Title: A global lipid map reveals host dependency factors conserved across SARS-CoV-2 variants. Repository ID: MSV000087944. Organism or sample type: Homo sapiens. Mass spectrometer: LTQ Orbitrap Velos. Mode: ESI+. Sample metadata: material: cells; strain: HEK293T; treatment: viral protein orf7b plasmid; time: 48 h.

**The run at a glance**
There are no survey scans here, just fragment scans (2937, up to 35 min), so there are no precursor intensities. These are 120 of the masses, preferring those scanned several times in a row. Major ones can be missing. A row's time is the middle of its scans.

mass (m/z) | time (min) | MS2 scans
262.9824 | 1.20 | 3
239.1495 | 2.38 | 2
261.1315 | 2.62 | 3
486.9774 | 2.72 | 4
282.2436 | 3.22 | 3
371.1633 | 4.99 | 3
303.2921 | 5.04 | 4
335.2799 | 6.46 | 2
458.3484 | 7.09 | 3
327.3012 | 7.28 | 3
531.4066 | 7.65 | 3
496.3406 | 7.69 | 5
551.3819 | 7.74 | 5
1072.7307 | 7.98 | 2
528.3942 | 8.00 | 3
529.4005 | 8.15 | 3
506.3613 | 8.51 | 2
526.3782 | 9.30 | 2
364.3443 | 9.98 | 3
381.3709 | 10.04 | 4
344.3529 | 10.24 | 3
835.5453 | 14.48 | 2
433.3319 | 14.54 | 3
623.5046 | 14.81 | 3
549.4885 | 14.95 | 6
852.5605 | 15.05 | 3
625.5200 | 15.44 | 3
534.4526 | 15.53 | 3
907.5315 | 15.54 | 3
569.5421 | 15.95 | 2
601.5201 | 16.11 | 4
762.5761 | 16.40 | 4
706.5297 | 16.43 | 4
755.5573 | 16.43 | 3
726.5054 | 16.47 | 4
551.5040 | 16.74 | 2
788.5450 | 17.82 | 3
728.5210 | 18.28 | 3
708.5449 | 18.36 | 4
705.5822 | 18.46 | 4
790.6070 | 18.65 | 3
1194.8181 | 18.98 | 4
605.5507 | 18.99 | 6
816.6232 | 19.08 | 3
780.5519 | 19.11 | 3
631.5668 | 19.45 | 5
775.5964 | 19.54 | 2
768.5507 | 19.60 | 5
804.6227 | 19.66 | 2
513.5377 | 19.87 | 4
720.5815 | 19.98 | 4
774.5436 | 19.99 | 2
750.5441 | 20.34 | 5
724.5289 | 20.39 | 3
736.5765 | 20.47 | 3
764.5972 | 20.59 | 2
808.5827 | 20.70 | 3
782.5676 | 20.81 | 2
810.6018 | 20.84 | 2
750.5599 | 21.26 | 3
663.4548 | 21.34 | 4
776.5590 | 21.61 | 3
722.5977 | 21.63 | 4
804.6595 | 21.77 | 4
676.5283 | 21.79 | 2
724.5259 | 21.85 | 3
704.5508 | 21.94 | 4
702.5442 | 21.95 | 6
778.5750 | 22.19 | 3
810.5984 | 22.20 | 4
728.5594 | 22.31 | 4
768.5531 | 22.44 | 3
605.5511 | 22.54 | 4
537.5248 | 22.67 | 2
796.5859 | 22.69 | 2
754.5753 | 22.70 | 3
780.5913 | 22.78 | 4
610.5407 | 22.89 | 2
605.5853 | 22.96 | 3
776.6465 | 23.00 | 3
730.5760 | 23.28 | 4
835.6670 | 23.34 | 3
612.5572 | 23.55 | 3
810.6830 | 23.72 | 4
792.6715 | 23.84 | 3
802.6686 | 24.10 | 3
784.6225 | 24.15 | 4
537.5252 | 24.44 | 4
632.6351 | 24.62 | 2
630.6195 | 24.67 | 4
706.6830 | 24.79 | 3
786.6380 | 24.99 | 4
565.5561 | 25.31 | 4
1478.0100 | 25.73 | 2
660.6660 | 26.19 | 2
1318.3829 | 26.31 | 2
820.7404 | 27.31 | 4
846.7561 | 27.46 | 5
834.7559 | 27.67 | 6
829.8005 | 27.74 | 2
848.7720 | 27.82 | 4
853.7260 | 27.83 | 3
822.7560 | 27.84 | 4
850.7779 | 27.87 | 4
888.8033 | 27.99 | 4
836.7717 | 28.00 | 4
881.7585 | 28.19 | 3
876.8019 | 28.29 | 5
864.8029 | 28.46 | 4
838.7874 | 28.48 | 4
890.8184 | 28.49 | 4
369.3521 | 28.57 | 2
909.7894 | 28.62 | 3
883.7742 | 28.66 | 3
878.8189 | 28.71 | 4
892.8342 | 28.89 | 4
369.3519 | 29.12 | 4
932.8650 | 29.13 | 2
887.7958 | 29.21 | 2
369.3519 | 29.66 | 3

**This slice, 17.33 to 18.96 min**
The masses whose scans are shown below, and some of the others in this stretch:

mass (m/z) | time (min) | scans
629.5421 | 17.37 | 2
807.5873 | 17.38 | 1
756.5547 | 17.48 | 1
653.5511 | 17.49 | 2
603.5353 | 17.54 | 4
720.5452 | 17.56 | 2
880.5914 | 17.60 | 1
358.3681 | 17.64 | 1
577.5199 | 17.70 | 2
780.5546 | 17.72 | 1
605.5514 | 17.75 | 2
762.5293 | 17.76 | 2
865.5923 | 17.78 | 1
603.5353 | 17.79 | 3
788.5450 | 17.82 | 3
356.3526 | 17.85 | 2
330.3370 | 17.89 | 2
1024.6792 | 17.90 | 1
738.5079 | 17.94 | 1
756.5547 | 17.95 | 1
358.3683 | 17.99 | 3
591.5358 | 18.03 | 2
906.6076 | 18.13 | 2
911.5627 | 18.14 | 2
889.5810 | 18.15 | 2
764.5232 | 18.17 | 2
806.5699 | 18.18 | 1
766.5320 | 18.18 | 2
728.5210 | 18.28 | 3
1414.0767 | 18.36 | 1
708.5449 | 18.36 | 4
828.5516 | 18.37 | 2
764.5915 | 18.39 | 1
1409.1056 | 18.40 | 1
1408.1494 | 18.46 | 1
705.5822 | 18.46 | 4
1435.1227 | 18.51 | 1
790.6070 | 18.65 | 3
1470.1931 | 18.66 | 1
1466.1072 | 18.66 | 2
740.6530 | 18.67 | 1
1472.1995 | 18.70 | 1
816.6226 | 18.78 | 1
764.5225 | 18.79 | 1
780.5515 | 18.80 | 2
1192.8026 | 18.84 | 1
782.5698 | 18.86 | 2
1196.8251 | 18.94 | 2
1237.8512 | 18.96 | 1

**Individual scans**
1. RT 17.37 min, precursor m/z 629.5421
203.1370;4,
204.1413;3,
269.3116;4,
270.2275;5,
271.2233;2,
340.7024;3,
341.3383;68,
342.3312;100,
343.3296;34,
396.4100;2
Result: Best ion formula, uncertain: C41H71O4+. The selected precursor is its M+2 isotope peak.

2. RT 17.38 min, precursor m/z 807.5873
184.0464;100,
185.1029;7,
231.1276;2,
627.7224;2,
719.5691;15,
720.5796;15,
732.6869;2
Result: Likely the lipid PC 34:2;O2 (C42H80NO10P, [M+NH4]+). A better scan would help confirm this. (p = 0.74).
Fragment ions:
m/z 184.0464 C4H10NO7+

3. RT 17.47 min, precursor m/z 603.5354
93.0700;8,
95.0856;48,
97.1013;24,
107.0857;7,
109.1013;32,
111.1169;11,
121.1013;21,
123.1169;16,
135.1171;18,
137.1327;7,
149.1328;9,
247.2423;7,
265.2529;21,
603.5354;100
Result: C39H71O4+; most likely C39H72O5 as [M+H-H2O]+. No structure assigned. (p = 0.90). Likely class: Glycerolipids.
Fragment ions:
m/z 93.0700 C7H9+
m/z 95.0856 C7H11+
m/z 97.1013 C7H13+
m/z 107.0857 C8H11+
m/z 109.1013 C8H13+
m/z 111.1169 C8H15+
m/z 121.1013 C9H13+
m/z 123.1169 C9H15+
m/z 135.1171 C10H15+
m/z 137.1327 C10H17+
m/z 149.1328 C11H17+
m/z 247.2423 C18H31+
m/z 265.2529 C18H33O+
m/z 603.5354 precursor

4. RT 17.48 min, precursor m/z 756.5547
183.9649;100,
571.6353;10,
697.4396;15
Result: C42H79NO8P+; most likely C42H78NO8P as [M+H]+. No structure assigned. (p = 0.82).
Fragment ions:
m/z 183.9649 C2H3NO7P+

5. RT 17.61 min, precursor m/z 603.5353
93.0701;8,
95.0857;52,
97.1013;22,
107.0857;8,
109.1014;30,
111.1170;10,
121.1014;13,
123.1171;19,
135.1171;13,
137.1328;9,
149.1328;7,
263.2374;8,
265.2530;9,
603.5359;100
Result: Ion formula C39H71O4+; adduct and structure open. (p = 1.00). Likely class: Glycerolipids.
Fragment ions:
m/z 93.0701 C7H9+
m/z 95.0857 C7H11+
m/z 97.1013 C7H13+
m/z 107.0857 C8H11+
m/z 109.1014 C8H13+
m/z 111.1170 C8H15+
m/z 121.1014 C9H13+
m/z 123.1171 C9H15+
m/z 135.1171 C10H15+
m/z 137.1328 C10H17+
m/z 149.1328 C11H17+
m/z 263.2374 C18H31O+
m/z 265.2530 C18H33O+
m/z 603.5359 precursor

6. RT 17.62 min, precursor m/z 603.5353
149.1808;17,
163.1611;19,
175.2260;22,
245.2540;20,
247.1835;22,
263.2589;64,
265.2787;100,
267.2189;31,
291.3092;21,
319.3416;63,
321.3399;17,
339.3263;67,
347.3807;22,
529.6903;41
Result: Best ion formula, uncertain: C39H71O4+. Much of the strong signal is not assigned to this ion.

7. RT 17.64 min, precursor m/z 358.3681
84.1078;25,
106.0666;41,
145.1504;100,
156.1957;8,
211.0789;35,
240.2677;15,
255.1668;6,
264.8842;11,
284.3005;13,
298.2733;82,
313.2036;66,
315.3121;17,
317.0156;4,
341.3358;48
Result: Best ion formula, uncertain: C22H48NO2+.

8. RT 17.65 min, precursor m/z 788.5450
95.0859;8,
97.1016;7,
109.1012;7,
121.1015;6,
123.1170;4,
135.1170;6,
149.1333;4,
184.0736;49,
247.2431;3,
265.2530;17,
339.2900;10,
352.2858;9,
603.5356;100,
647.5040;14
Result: phosphatidylserine; PS 36:2; C42H78NO10P; [M+H]+.
Fragment ions:
m/z 95.0859 C7H11+
m/z 97.1016 C7H13+
m/z 109.1012 C8H13+
m/z 121.1015 C9H13+
m/z 123.1170 C9H15+
m/z 135.1170 C10H15+
m/z 265.2530 C18H33O+
m/z 339.2900 C21H39O3+
m/z 352.2858 C21H38NO3+
m/z 603.5356 C39H71O4+ loss of C3H8NO6P

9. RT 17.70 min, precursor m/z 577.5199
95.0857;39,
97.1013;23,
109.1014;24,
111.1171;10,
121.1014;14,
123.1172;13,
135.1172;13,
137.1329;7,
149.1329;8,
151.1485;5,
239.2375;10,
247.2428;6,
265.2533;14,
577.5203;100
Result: Ion formula C37H69O4+; adduct and structure open. (p = 1.00).
Fragment ions:
m/z 95.0857 C7H11+
m/z 97.1013 C7H13+
m/z 109.1014 C8H13+
m/z 111.1171 C8H15+
m/z 121.1014 C9H13+
m/z 123.1172 C9H15+
m/z 135.1172 C10H15+
m/z 137.1329 C10H17+
m/z 149.1329 C11H17+
m/z 151.1485 C11H19+
m/z 239.2375 C16H31O+
m/z 247.2428 C18H31+
m/z 265.2533 C18H33O+
m/z 577.5203 precursor

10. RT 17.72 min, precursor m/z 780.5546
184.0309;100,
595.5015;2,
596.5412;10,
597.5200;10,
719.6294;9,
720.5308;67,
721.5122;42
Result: Likely the lipid PC 36:5 (C44H78NO8P, [M+H]+).

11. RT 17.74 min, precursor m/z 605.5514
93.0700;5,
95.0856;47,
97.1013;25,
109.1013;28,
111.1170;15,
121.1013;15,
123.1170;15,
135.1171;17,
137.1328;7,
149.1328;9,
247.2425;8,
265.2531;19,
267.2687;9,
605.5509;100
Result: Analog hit: DG 34:1 | [M+H-H2O]+ | delta +28.0313 | +C2H4. Ion formula C39H73O4+. The link is tentative.
Fragment ions:
m/z 93.0700 C7H9+
m/z 95.0856 C7H11+
m/z 97.1013 C7H13+
m/z 109.1013 C8H13+
m/z 111.1170 C8H15+
m/z 121.1013 C9H13+
m/z 123.1170 C9H15+
m/z 135.1171 C10H15+
m/z 137.1328 C10H17+
m/z 149.1328 C11H17+
m/z 247.2425 C18H31+
m/z 265.2531 C18H33O+
m/z 267.2687 C18H35O+
m/z 605.5509 precursor

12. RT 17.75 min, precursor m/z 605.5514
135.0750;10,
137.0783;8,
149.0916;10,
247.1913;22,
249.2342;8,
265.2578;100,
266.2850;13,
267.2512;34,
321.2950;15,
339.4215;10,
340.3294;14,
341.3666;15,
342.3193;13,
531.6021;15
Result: Best ion formula, uncertain: C39H73O4+. Much of the strong signal is not assigned to this ion.

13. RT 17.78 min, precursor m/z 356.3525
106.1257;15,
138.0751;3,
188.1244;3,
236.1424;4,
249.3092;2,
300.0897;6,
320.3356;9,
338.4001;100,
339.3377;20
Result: Best ion formula, uncertain: C22H46NO2+. Much of the strong signal is not assigned to this ion.

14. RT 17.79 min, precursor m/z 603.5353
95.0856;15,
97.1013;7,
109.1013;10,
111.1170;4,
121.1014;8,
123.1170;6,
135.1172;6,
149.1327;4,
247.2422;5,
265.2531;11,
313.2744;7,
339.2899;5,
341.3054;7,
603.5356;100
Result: Ion formula C39H71O4+; adduct and structure open. (p = 1.00). Likely class: Glycerolipids.
Fragment ions:
m/z 95.0856 C7H11+
m/z 97.1013 C7H13+
m/z 109.1013 C8H13+
m/z 111.1170 C8H15+
m/z 121.1014 C9H13+
m/z 123.1170 C9H15+
m/z 135.1172 C10H15+
m/z 149.1327 C11H17+
m/z 247.2422 C18H31+
m/z 265.2531 C18H33O+
m/z 313.2744 C19H37O3+
m/z 339.2899 C21H39O3+
m/z 341.3054 C21H41O3+
m/z 603.5356 precursor

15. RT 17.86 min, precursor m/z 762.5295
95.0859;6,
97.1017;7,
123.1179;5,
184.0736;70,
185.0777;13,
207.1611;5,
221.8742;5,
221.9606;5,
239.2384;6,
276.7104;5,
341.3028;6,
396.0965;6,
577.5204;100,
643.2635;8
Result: [M+H]+ of PS 34:1, C40H76NO10P (rule-based lipid annotation).
Fragment ions:
m/z 95.0859 C7H11+
m/z 97.1017 C7H13+
m/z 123.1179 C9H15+
m/z 577.5204 C37H69O4+ loss of C3H8NO6P

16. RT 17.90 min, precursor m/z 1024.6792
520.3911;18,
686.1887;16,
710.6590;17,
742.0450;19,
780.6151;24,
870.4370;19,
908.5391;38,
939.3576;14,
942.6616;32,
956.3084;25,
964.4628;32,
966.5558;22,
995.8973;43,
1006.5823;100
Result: Best ion formula, uncertain: C52H98NO18+. A better scan would help confirm this. Much of the strong signal is not assigned to this ion.

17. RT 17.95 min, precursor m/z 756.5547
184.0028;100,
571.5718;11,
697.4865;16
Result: Likely the lipid PC 34:3 (C42H78NO8P, [M+H]+). (p = 0.81)

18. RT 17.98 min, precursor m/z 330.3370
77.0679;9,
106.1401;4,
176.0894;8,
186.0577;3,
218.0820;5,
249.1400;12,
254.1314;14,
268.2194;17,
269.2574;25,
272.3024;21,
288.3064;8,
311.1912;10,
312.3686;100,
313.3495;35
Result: Best ion formula, uncertain: C20H44NO2+. Much of the strong signal is not assigned to this ion.

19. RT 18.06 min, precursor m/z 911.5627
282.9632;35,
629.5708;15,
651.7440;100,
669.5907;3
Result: Best ion formula, uncertain: C47H85NaO13P+. A better scan would help confirm this. Much of the strong signal is not assigned to this ion.

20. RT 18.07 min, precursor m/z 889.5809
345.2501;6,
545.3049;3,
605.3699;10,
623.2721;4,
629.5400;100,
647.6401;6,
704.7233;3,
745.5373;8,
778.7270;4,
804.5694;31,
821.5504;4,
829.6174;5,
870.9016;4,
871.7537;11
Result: Best ion formula, uncertain: C47H86O13P+. A better scan would help confirm this.

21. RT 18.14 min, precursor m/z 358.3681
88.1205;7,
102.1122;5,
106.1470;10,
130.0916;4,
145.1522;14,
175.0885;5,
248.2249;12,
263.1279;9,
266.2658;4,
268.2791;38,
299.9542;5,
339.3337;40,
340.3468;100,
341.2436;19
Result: Best ion formula, uncertain: C22H48NO2+. A better scan would help confirm this. Much of the strong signal is not assigned to this ion.

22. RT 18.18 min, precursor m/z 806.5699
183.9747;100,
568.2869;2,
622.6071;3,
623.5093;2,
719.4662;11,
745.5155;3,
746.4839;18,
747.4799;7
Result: Best ion formula, uncertain: C46H81NO8P+. A better scan would help confirm this. Much of the strong signal is not assigned to this ion.

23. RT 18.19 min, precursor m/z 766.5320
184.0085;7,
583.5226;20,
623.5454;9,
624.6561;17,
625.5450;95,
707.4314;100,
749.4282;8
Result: Best ion formula, uncertain: C43H75NO8P+. The selected precursor is its M+2 isotope peak.

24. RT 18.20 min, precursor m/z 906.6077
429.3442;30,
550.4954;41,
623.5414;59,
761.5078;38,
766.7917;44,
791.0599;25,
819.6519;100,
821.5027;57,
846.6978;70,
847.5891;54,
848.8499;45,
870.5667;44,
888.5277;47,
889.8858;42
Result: Best ion formula, uncertain: C47H89NO13P+. A better scan would help confirm this.

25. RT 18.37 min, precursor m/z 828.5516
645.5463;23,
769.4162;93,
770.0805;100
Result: Ion formula C46H80NNaO8P+; adduct and structure open. A better scan would help confirm this. Much of the strong signal is not assigned to this ion.

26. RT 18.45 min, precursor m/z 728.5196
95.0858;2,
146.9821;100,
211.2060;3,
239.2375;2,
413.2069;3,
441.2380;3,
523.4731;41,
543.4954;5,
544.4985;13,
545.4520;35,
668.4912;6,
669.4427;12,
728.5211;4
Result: C38H76NNaO8P+; most likely C38H76NO8P as [M+Na]+. No structure assigned. (p = 0.90).
Fragment ions:
m/z 146.9821 C2H5NaO4P+
m/z 523.4731 C33H63O4+
m/z 728.5211 precursor

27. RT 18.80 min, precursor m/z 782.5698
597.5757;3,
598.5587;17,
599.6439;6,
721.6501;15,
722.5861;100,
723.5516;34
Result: C44H81NO8P+; most likely C44H80NO8P as [M+H]+. No structure assigned. A better scan would help confirm this. (p = 0.81)

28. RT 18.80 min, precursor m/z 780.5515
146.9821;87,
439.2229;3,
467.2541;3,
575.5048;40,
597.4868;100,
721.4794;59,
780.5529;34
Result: C42H80NNaO8P+; most likely C42H80NO8P as [M+Na]+. No structure assigned. (p = 0.83).
Fragment ions:
m/z 146.9821 C2H5NaO4P+
m/z 575.5048 C37H67O4+
m/z 721.4794 C39H71NaO8P+ loss of C3H9N
m/z 780.5529 precursor

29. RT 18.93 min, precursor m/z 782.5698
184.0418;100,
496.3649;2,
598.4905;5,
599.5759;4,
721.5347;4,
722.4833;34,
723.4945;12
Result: Best ion formula, uncertain: C44H81NO8P+. Much of the strong signal is not assigned to this ion.

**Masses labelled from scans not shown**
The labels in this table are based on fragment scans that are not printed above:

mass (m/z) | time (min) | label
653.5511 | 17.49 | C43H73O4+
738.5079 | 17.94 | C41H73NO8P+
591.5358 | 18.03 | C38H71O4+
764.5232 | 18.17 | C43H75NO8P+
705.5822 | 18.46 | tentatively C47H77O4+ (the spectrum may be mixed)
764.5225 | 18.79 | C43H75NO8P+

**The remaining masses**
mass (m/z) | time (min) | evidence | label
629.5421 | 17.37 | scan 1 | perhaps an isotope peak of C41H71O4+
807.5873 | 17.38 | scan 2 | likely PC 34:2;O2, C42H80NO10P [M+NH4]+
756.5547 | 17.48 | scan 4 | probably C42H78NO8P [M+H]+
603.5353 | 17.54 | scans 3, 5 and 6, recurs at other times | probably C39H72O5 [M+H-H2O]+ (perhaps background, or a peak's tail)
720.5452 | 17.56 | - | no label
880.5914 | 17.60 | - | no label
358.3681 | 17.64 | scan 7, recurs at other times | tentatively C22H48NO2+ (perhaps background, or a peak's tail)
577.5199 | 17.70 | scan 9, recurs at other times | C37H69O4+ (perhaps background, or a peak's tail)
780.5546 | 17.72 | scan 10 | likely PC 36:5, C44H78NO8P [M+H]+
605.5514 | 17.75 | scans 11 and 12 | C39H73O4+
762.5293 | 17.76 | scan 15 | PS 34:1, C40H76NO10P [M+H]+
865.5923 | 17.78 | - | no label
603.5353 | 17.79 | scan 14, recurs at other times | C39H71O4+ (perhaps background, or a peak's tail)
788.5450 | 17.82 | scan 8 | PS 36:2, C42H78NO10P [M+H]+
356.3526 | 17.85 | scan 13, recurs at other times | tentatively C22H46NO2+ (the spectrum may be mixed) (perhaps background, or a peak's tail)
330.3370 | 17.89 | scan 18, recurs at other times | tentatively C20H44NO2+ (the spectrum may be mixed) (perhaps background, or a peak's tail)
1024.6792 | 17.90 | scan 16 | tentatively C52H98NO18+ (the spectrum may be mixed)
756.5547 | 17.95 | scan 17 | likely PC 34:3, C42H78NO8P [M+H]+
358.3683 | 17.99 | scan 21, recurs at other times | tentatively C22H48NO2+ (the spectrum may be mixed) (perhaps background, or a peak's tail)
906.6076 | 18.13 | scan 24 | tentatively C47H89NO13P+
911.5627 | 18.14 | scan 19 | tentatively C47H85NaO13P+ (the spectrum may be mixed)
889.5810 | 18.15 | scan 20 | tentatively C47H86O13P+
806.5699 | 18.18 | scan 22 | tentatively C46H81NO8P+ (the spectrum may be mixed)
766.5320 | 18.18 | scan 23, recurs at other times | perhaps an isotope peak of C43H75NO8P+ (perhaps background, or a peak's tail)
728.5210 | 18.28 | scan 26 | probably C38H76NO8P [M+Na]+
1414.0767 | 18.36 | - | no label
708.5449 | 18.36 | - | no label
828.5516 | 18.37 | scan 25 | probably C46H80NNaO8P+ (the spectrum may be mixed)
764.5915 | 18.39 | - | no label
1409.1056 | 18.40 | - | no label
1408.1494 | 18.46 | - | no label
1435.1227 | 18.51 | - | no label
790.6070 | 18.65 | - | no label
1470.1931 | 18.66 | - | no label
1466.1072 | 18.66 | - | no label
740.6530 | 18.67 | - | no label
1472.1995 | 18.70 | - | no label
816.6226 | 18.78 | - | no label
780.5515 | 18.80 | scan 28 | probably C42H80NO8P [M+Na]+
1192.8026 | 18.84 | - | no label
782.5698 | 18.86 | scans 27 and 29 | probably C44H80NO8P [M+H]+
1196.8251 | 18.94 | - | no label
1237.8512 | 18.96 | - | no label